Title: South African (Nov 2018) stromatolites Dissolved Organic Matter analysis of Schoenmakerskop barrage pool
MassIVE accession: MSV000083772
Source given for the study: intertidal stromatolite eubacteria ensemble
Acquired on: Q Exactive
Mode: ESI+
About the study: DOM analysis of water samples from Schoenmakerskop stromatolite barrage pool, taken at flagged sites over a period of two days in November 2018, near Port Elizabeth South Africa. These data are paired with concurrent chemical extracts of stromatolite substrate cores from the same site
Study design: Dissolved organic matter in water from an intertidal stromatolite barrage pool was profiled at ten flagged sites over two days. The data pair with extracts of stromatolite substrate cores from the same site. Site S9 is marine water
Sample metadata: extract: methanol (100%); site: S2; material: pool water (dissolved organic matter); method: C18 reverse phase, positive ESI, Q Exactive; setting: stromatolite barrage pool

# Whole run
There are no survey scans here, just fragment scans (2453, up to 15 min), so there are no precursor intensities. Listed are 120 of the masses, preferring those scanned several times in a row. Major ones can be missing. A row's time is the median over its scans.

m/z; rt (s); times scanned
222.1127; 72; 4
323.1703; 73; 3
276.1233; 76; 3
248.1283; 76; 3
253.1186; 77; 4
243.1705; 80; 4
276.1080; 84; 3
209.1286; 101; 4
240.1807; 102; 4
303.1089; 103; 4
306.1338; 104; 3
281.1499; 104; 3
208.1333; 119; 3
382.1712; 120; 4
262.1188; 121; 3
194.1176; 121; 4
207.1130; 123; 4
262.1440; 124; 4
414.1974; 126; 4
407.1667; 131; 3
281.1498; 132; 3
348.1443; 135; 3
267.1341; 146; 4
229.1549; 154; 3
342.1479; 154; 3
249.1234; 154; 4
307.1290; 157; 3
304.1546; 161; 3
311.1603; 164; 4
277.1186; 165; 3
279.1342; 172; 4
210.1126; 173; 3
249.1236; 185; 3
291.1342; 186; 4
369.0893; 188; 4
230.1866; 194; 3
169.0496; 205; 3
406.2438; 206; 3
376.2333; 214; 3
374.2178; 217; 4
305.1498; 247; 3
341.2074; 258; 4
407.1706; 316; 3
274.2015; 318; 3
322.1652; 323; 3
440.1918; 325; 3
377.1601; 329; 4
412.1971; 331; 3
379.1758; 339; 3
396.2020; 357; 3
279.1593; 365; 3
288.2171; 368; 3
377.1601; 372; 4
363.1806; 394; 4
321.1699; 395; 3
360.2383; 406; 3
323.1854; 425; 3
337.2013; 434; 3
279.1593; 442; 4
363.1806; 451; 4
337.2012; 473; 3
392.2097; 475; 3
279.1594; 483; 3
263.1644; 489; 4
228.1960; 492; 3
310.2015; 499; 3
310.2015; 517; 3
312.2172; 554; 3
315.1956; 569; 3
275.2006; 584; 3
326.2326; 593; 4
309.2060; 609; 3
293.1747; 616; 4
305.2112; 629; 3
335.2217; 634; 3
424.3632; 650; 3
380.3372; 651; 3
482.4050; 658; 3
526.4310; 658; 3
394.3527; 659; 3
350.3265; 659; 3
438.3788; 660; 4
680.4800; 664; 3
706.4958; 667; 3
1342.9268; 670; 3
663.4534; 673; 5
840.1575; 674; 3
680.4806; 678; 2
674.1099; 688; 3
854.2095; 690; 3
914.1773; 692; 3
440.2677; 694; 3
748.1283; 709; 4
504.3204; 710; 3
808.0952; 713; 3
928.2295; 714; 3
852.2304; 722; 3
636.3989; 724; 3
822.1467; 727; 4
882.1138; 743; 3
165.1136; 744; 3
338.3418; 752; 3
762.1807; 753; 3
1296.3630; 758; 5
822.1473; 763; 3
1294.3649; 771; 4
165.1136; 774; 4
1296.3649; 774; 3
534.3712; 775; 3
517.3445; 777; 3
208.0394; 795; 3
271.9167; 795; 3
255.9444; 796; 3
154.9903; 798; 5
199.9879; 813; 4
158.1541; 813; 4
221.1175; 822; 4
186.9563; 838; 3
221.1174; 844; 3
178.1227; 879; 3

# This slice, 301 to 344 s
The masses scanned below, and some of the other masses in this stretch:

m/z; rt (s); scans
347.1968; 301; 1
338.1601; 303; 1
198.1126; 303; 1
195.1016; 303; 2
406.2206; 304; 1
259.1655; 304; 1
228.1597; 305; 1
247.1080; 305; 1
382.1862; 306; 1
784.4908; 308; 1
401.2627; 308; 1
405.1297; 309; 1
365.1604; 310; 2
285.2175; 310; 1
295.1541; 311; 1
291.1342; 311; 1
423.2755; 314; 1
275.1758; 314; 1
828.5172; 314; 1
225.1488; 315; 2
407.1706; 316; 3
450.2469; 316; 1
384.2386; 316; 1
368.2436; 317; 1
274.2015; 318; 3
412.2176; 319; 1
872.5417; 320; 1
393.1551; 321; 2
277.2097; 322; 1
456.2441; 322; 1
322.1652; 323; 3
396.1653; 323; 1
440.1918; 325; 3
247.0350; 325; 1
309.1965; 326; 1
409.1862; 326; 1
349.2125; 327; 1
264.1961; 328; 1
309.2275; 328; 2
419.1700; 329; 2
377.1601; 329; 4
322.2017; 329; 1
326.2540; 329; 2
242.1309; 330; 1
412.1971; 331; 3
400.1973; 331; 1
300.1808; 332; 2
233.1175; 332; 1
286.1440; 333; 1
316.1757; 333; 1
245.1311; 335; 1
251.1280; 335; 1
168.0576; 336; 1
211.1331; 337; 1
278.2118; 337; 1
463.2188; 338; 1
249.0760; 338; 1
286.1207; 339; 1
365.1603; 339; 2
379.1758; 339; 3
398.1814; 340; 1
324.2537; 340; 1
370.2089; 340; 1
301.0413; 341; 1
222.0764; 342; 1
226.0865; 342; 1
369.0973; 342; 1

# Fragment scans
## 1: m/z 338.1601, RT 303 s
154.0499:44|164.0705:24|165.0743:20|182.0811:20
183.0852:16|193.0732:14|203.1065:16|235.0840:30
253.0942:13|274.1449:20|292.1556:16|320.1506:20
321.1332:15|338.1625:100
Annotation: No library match. Formula candidates: C17H24NO6+, score 0.89. Top candidate: [M+H]+ of C17H23NO6. If C17H24NO6+: assigned product ions: 321.1332 C17H21O6+, 203.1065 C13H15O2+, 182.0811 C9H12NO3+, 164.0705 C9H10NO2+, 154.0499 C7H8NO3+. Losses from the precursor: NH3 to 321.1332, CH2O2 to 292.1556, CH2O2 + H2O to 274.1449.

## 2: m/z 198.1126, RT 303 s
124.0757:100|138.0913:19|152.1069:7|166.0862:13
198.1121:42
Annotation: C10H16NO3+; most likely C10H15NO3 as [M+H]+. No structure assigned. Confidence 0.73.
Peaks:
- m/z 124.0757 C7H10NO+
- m/z 138.0913 C8H12NO+
- m/z 152.1069 C9H14NO+
- m/z 166.0862 C9H12NO2+
- m/z 198.1121 C10H16NO3+ (precursor)

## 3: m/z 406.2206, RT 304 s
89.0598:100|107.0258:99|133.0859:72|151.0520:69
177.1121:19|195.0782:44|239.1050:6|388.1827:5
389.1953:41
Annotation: [M+NH4]+ of C16H33ClO8; best candidate, uncertain: OCCOCCOCCOCCOCCOCCOCCOCCCl. Confidence 0.68. Class: Organooxygen compounds.
Peaks:
- m/z 89.0598 C4H9O2+
- m/z 107.0258 C4H8ClO+
- m/z 133.0859 C6H13O3+
- m/z 151.0520 C6H12ClO2+
- m/z 177.1121 C8H17O4+
- m/z 195.0782 C8H16ClO3+
Ranked candidates for C16H33ClO8 [M+NH4]+:
- OCCOCCOCCOCCOCCOCCOCCOCCCl (68%)
- not listed (32%)

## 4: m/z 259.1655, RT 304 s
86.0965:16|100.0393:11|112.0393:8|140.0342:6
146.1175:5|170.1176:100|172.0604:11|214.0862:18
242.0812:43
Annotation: C12H23N2O4+; most likely C12H22N2O4 as [M+H]+. No structure assigned. Confidence 0.87.
Peaks:
- m/z 86.0965 C5H12N+
- m/z 100.0393 C4H6NO2+
- m/z 112.0393 C5H6NO2+
- m/z 140.0342 C6H6NO3+
- m/z 146.1175 C7H16NO2+
- m/z 170.1176 C9H16NO2+
- m/z 172.0604 C7H10NO4+
Ranked candidates for C12H22N2O4 [M+H]+:
- CC(C)CCNC(=O)CCC(=O)NC(C)C(=O)O (23%)
- 2-[[4-oxo-4-(pentylamino)butanoyl]amino]propanoic acid, CCCCCNC(=O)CCC(=O)NC(C)C(=O)O (18%)
- not listed (59%)

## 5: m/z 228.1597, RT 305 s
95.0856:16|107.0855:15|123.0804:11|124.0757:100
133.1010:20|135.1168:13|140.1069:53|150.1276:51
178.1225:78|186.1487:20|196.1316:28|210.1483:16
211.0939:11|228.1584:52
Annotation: Composition C12H22NO3+; not identified further. Confidence 0.99.
Peaks:
- m/z 95.0856 C7H11+
- m/z 107.0855 C8H11+
- m/z 123.0804 C8H11O+
- m/z 124.0757 C7H10NO+
- m/z 133.1010 C10H13+
- m/z 135.1168 C10H15+
- m/z 140.1069 C8H14NO+
- m/z 150.1276 C10H16N+
- m/z 178.1225 C11H16NO+
- m/z 186.1487 C10H20NO2+
- m/z 210.1483 C12H20NO2+
- m/z 228.1584 C12H22NO3+ (precursor)

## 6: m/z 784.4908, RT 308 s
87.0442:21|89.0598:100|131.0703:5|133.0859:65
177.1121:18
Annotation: [M+NH4]+ of C34H70O18, probably HO-PEG17-OH, OCCOCCOCCOCCOCCOCCOCCOCCOCCOCCOCCOCCOCCOCCOCCOCCOCCO. Confidence 0.87.
Peaks:
- m/z 87.0442 C4H7O2+
- m/z 89.0598 C4H9O2+ (piece *CCOCCO)
- m/z 131.0703 C6H11O3+
- m/z 133.0859 C6H13O3+ (piece *CCOCCOCCO)
- m/z 177.1121 C8H17O4+ (piece *CCOCCOCCOCCO)
Ranked candidates for C34H70O18 [M+NH4]+:
- HO-PEG17-OH, OCCOCCOCCOCCOCCOCCOCCOCCOCCOCCOCCOCCOCCOCCOCCOCCOCCO (87%)
- not listed (13%)

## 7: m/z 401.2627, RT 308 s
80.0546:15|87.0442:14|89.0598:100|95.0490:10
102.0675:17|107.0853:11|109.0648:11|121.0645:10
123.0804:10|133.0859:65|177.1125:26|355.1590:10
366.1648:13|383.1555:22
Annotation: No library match. No confident formula. By mass alone: 133.0859 C6H13O3+, 123.0804 C8H11O+, 121.0645 C8H9O+, 109.0648 C7H9O+, 107.0853 C8H11+, 95.0490 C6H7O+, 89.0598 C4H9O2+, 87.0442 C4H7O2+.

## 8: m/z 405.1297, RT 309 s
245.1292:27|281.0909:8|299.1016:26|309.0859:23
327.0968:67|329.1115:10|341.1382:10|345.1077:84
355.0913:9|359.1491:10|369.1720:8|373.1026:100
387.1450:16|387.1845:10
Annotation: C19H21N2O8+; most likely C19H20N2O8 as [M+H]+. No structure assigned. This scan alone may not settle the call. Confidence 0.79.
Peaks:
- m/z 245.1292 C14H17N2O2+
- m/z 299.1016 C16H15N2O4+
- m/z 309.0859 C17H13N2O4+
- m/z 327.0968 C17H15N2O5+
- m/z 345.1077 C17H17N2O6+
- m/z 355.0913 C18H15N2O6+
- m/z 373.1026 C18H17N2O7+

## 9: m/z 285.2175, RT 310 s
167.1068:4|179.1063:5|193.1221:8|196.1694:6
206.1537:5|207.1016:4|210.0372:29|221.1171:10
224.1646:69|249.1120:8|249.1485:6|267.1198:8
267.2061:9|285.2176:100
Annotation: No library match. No confident formula. Losses from the precursor: H2O to 267.2061. By mass alone: 167.1068 C10H15O2+.

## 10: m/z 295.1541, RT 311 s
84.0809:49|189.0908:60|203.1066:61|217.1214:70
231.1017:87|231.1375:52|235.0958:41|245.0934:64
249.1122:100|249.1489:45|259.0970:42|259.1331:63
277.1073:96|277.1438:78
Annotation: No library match. No confident formula. Losses from the precursor: H2O to 277.1438, 2 H2O to 259.1331, C2H6O to 249.1122, CH2O2 + H2O to 231.1375. By mass alone: 84.0809 C5H10N+.

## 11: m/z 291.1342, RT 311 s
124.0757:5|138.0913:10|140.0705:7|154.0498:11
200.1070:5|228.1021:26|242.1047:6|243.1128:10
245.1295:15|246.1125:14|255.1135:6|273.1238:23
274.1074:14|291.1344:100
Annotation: C15H19N2O4+; most likely C15H18N2O4 as [M+H]+. No structure assigned. Confidence 0.81.
Peaks:
- m/z 124.0757 C7H10NO+
- m/z 138.0913 C8H12NO+
- m/z 140.0705 C7H10NO2+
- m/z 154.0498 C7H8NO3+
- m/z 200.1070 C13H14NO+
- m/z 228.1021 C14H14NO2+
- m/z 242.1047 C14H14N2O2+•
- m/z 243.1128 C14H15N2O2+
- m/z 246.1125 C14H16NO3+
- m/z 255.1135 C15H15N2O2+
- m/z 273.1238 C15H17N2O3+
- m/z 274.1074 C15H16NO4+
- m/z 291.1344 C15H19N2O4+ (precursor)

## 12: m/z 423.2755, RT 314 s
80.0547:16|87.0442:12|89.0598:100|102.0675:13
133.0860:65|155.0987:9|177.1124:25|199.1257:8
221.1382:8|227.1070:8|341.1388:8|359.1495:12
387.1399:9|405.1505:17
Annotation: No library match. No confident formula. By mass alone: 133.0860 C6H13O3+, 89.0598 C4H9O2+, 87.0442 C4H7O2+.

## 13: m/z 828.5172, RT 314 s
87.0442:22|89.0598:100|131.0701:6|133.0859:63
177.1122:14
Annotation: [M+NH4]+ of C36H74O19, probably OCCOCCOCCOCCOCCOCCOCCOCCOCCOCCOCCOCCOCCOCCOCCOCCOCCOCCO. Confidence 0.70.
Peaks:
- m/z 87.0442 C4H7O2+
- m/z 89.0598 C4H9O2+ (piece *CCOCCO)
- m/z 131.0701 C6H11O3+
- m/z 133.0859 C6H13O3+ (piece *CCOCCOCCO)
- m/z 177.1122 C8H17O4+ (piece *CCOCCOCCOCCO)
Ranked candidates for C36H74O19 [M+NH4]+:
- OCCOCCOCCOCCOCCOCCOCCOCCOCCOCCOCCOCCOCCOCCOCCOCCOCCOCCO (70%)
- not listed (30%)

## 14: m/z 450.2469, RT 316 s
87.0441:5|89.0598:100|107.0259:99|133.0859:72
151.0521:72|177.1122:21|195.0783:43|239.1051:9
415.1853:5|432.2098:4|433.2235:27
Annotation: [M+NH4]+ of C18H37ClO9, probably OCCOCCOCCOCCOCCOCCOCCOCCOCCCl. Confidence 0.77. Class: Organooxygen compounds.
Peaks:
- m/z 87.0441 C4H7O2+
- m/z 89.0598 C4H9O2+ (piece *CCOCCO)
- m/z 107.0259 C4H8ClO+ (piece *CCOCCCl)
- m/z 133.0859 C6H13O3+ (piece *CCOCCOCCO)
- m/z 151.0521 C6H12ClO2+ (piece *CCOCCOCCCl)
- m/z 177.1122 C8H17O4+ (piece *CCOCCOCCOCCO)
- m/z 195.0783 C8H16ClO3+ (piece *CCOCCOCCOCCCl)
- m/z 239.1051 C10H20ClO4+ (piece *CCOCCOCCOCCOCCCl)
Ranked candidates for C18H37ClO9 [M+NH4]+:
- OCCOCCOCCOCCOCCOCCOCCOCCOCCCl (77%)
- not listed (23%)

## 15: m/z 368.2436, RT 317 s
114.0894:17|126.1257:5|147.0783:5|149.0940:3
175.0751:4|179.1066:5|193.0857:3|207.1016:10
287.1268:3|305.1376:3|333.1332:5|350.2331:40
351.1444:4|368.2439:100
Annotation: C20H34NO5+; most likely C20H33NO5 as [M+H]+. No structure assigned. Confidence 0.82.
Peaks:
- m/z 175.0751 C11H11O2+
- m/z 179.1066 C11H15O2+
- m/z 193.0857 C11H13O3+
- m/z 207.1016 C12H15O3+
- m/z 350.2331 C20H32NO4+
- m/z 368.2439 C20H34NO5+ (precursor)

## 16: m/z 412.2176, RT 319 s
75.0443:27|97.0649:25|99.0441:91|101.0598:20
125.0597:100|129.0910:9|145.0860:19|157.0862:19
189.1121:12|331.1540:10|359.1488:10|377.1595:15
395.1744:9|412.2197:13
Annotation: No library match. Formula candidates: C17H34NO10+, score 0.66. Top candidate: [M+NH4]+ of C17H30O10. If C17H34NO10+: fragments: 189.1121 C9H17O4+, 157.0862 C8H13O3+, 145.0860 C7H13O3+, 129.0910 C7H13O2+, 125.0597 C7H9O2+, 101.0598 C5H9O2+, 99.0441 C5H7O2+, 97.0649 C6H9O+, 75.0443 C3H7O2+.

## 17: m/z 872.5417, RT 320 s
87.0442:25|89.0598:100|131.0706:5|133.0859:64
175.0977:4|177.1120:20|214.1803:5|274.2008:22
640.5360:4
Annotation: Composition C38H82NO20+; not identified further. Confidence 0.92. Class: Organooxygen compounds.
Peaks:
- m/z 87.0442 C4H7O2+
- m/z 89.0598 C4H9O2+
- m/z 131.0706 C6H11O3+
- m/z 133.0859 C6H13O3+
- m/z 177.1120 C8H17O4+
- m/z 214.1803 C12H24NO2+
- m/z 274.2008 C14H28NO4+

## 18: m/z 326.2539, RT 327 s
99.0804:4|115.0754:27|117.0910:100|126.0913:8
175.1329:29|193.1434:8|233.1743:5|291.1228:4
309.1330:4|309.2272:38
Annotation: C15H36NO6+; most likely C15H32O6 as [M+NH4]+. No structure assigned. Confidence 0.98. Class: Organooxygen compounds.
Peaks:
- m/z 99.0804 C6H11O+
- m/z 115.0754 C6H11O2+
- m/z 117.0910 C6H13O2+
- m/z 175.1329 C9H19O3+
- m/z 193.1434 C9H21O4+
- m/z 233.1743 C12H25O4+
- m/z 309.2272 C15H33O6+

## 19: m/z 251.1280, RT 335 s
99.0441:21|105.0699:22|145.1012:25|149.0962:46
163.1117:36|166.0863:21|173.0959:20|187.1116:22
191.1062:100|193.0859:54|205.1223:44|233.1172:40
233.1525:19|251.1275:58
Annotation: Composition C14H19O4+; not identified further. Confidence 1.00.
Peaks:
- m/z 99.0441 C5H7O2+
- m/z 105.0699 C8H9+
- m/z 145.1012 C11H13+
- m/z 149.0962 C10H13O+
- m/z 163.1117 C11H15O+
- m/z 173.0959 C12H13O+
- m/z 187.1116 C13H15O+
- m/z 191.1062 C12H15O2+
- m/z 193.0859 C11H13O3+
- m/z 205.1223 C13H17O2+
- m/z 233.1172 C14H17O3+
- m/z 251.1275 C14H19O4+ (precursor)

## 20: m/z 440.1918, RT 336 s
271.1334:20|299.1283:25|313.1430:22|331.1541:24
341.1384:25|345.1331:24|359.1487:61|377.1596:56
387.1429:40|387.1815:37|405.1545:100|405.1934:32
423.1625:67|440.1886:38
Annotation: C21H30NO9+; most likely C21H26O9 as [M+NH4]+. No structure assigned. Confidence 0.96.
Peaks:
- m/z 271.1334 C17H19O3+
- m/z 299.1283 C18H19O4+
- m/z 313.1430 C19H21O4+
- m/z 331.1541 C19H23O5+
- m/z 341.1384 C20H21O5+
- m/z 345.1331 C19H21O6+
- m/z 359.1487 C20H23O6+
- m/z 377.1596 C20H25O7+
- m/z 387.1429 C21H23O7+
- m/z 405.1545 C21H25O8+
- m/z 440.1886 C21H30NO9+ (precursor)

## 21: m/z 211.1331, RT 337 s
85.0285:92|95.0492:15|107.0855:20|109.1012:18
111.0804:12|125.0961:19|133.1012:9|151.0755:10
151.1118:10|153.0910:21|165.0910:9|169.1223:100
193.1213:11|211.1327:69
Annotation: Composition C12H19O3+; not identified further. Confidence 1.00.
Peaks:
- m/z 85.0285 C4H5O2+
- m/z 95.0492 C6H7O+
- m/z 107.0855 C8H11+
- m/z 109.1012 C8H13+
- m/z 111.0804 C7H11O+
- m/z 125.0961 C8H13O+
- m/z 133.1012 C10H13+
- m/z 151.0755 C9H11O2+
- m/z 151.1118 C10H15O+
- m/z 153.0910 C9H13O2+
- m/z 165.0910 C10H13O2+
- m/z 169.1223 C10H17O2+
- m/z 211.1327 C12H19O3+ (precursor)

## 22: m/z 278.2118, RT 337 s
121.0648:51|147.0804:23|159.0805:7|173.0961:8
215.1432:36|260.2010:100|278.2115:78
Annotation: [M+H]+ of Venlafaxine (C17H27NO2); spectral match. COc1ccc(C(CN(C)C)C2(O)CCCCC2)cc1.
Peaks:
- m/z 121.0648 C8H9O+
- m/z 147.0804 C10H11O+
- m/z 215.1432 C15H19O+
- m/z 260.2010 C17H26NO+
- m/z 278.2115 C17H28NO2+ (precursor)

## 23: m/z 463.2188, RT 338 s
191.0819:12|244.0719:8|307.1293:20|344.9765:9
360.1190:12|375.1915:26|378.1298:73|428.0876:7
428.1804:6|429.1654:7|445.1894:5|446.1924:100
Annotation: Composition C22H31N4O7+; not identified further. Confidence 0.95.
Peaks:
- m/z 191.0819 C10H11N2O2+
- m/z 244.0719 C12H10N3O3+
- m/z 307.1293 C15H19N2O5+
- m/z 360.1190 C17H18N3O6+
- m/z 375.1915 C20H27N2O5+
- m/z 378.1298 C17H20N3O7+
- m/z 428.1804 C22H26N3O6+
- m/z 446.1924 C22H28N3O7+

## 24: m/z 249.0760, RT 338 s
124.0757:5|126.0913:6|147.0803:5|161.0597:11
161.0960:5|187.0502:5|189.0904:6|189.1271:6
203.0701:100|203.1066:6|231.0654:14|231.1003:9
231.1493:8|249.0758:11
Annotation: C13H13O5+; most likely C13H12O5 as [M+H]+. No structure assigned. Confidence 0.86.
Peaks:
- m/z 147.0803 C10H11O+
- m/z 161.0597 C10H9O2+
- m/z 161.0960 C11H13O+
- m/z 203.0701 C12H11O3+
- m/z 231.0654 C13H11O4+
- m/z 249.0758 C13H13O5+ (precursor)

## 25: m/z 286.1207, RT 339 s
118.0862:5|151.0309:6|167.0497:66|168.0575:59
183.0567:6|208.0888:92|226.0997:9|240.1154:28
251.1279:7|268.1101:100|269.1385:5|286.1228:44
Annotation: C14H21ClNO3+; most likely C14H20ClNO3 as [M+H]+. No structure assigned. Confidence 1.00.
Peaks:
- m/z 118.0862 C5H12NO2+
- m/z 151.0309 C9H8Cl+
- m/z 167.0497 C9H10ClN+•
- m/z 168.0575 C9H11ClN+
- m/z 183.0567 C10H12ClO+
- m/z 208.0888 C12H15ClN+
- m/z 226.0997 C12H17ClNO+
- m/z 240.1154 C13H19ClNO+
- m/z 268.1101 C14H19ClNO2+
- m/z 286.1228 C14H21ClNO3+ (precursor)

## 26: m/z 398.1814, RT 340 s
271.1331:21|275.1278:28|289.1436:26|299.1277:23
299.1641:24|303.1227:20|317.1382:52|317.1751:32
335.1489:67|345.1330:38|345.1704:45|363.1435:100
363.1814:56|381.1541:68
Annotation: C19H28NO8+; most likely C19H24O8 as [M+NH4]+. No structure assigned. Confidence 0.97.
Peaks:
- m/z 271.1331 C17H19O3+
- m/z 275.1278 C16H19O4+
- m/z 289.1436 C17H21O4+
- m/z 299.1277 C18H19O4+
- m/z 303.1227 C17H19O5+
- m/z 317.1382 C18H21O5+
- m/z 335.1489 C18H23O6+
- m/z 345.1330 C19H21O6+
- m/z 363.1435 C19H23O7+
- m/z 381.1541 C19H25O8+

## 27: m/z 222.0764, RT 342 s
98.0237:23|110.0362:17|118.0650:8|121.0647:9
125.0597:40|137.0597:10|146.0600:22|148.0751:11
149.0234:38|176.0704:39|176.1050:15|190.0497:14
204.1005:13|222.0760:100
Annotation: Composition C11H12NO4+; not identified further. Confidence 0.99.
Peaks:
- m/z 98.0237 C4H4NO2+
- m/z 110.0362 C6H6O2+•
- m/z 118.0650 C8H8N+
- m/z 121.0647 C8H9O+
- m/z 125.0597 C7H9O2+
- m/z 137.0597 C8H9O2+
- m/z 146.0600 C9H8NO+
- m/z 148.0751 C9H10NO+
- m/z 149.0234 C8H5O3+
- m/z 176.0704 C10H10NO2+
- m/z 190.0497 C10H8NO3+
- m/z 222.0760 C11H12NO4+ (precursor)

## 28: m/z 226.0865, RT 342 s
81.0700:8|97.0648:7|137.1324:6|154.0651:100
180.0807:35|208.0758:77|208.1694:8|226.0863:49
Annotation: Composition C14H12NO2+; not identified further. Confidence 1.00.
Peaks:
- m/z 154.0651 C11H8N+
- m/z 180.0807 C13H10N+
- m/z 208.0758 C14H10NO+
- m/z 226.0863 C14H12NO2+ (precursor)

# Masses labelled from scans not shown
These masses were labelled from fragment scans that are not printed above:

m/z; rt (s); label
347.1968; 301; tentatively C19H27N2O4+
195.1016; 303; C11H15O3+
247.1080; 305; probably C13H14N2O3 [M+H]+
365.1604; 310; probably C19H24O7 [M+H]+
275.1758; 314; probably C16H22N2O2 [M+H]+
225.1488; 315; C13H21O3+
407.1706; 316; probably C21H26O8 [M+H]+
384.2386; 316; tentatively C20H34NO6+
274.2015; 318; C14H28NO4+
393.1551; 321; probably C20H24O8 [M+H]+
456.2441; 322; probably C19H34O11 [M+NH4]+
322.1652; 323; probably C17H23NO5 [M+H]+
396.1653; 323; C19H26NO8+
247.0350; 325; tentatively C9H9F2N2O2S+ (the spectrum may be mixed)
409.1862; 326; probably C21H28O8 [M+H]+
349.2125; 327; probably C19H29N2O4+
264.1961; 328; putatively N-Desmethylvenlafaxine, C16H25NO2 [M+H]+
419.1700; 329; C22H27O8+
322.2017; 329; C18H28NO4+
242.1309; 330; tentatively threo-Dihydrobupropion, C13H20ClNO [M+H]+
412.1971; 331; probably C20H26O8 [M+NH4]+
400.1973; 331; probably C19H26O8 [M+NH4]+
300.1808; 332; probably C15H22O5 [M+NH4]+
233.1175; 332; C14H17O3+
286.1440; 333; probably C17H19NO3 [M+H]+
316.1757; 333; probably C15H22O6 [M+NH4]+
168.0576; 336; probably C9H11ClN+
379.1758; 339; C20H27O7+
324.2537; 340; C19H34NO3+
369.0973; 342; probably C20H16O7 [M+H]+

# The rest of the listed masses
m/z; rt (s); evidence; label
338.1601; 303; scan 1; unknown
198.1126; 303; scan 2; probably C10H15NO3 [M+H]+
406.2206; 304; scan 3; tentatively OCCOCCOCCOCCOCCOCCOCCOCCCl, C16H33ClO8 [M+NH4]+, usually a lab contaminant
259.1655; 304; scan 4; probably C12H22N2O4 [M+H]+
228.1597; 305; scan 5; C12H22NO3+
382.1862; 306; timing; probably [M+NH4]+ of the molecule that gives 365.1604 (C19H24O7)
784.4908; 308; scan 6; likely HO-PEG17-OH, C34H70O18 [M+NH4]+, usually a lab contaminant
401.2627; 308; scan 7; unknown
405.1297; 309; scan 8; probably C19H20N2O8 [M+H]+
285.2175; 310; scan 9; unknown
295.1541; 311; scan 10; unknown
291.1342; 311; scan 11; probably C15H18N2O4 [M+H]+
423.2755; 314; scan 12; unknown
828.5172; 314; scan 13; likely OCCOCCOCCOCCOCCOCCOCCOCCOCCOCCOCCOCCOCCOCCOCCOCCOCCOCCO, C36H74O19 [M+NH4]+, usually a lab contaminant
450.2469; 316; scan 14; likely OCCOCCOCCOCCOCCOCCOCCOCCOCCCl, C18H37ClO9 [M+NH4]+, usually a lab contaminant
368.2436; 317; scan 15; probably C20H33NO5 [M+H]+
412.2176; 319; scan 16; unknown
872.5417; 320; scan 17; C38H82NO20+, in a PEG-type series, so probably a contaminant
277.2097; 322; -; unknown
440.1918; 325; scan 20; probably C21H26O9 [M+NH4]+
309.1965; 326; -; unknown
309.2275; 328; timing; probably [M+H]+ of the molecule that gives 326.2540 (C15H32O6)
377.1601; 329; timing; probably [M+H-H2O]+ of the molecule that gives 412.1971 (C20H26O8)
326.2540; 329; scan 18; probably C15H32O6 [M+NH4]+
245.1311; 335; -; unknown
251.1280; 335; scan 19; C14H19O4+
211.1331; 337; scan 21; C12H19O3+
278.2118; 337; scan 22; putatively Venlafaxine, C17H27NO2 [M+H]+
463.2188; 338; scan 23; C22H31N4O7+
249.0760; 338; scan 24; probably C13H12O5 [M+H]+
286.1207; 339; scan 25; probably C14H20ClNO3 [M+H]+
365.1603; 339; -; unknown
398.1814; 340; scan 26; probably C19H24O8 [M+NH4]+
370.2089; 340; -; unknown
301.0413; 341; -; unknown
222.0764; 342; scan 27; C11H12NO4+
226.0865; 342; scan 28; C14H12NO2+

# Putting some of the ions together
- At 310 s, 2 masses probably come from one molecule, C19H24O7: 365.1604 [M+H]+ and 382.1862 [M+NH4]+.
- At 329 s, 2 masses probably come from one molecule, C15H32O6: 326.2540 [M+NH4]+ and 309.2275 [M+H]+.
- At 331 s, 2 masses probably come from one molecule, C20H26O8: 412.1971 [M+NH4]+ and 377.1601 [M+H-H2O]+.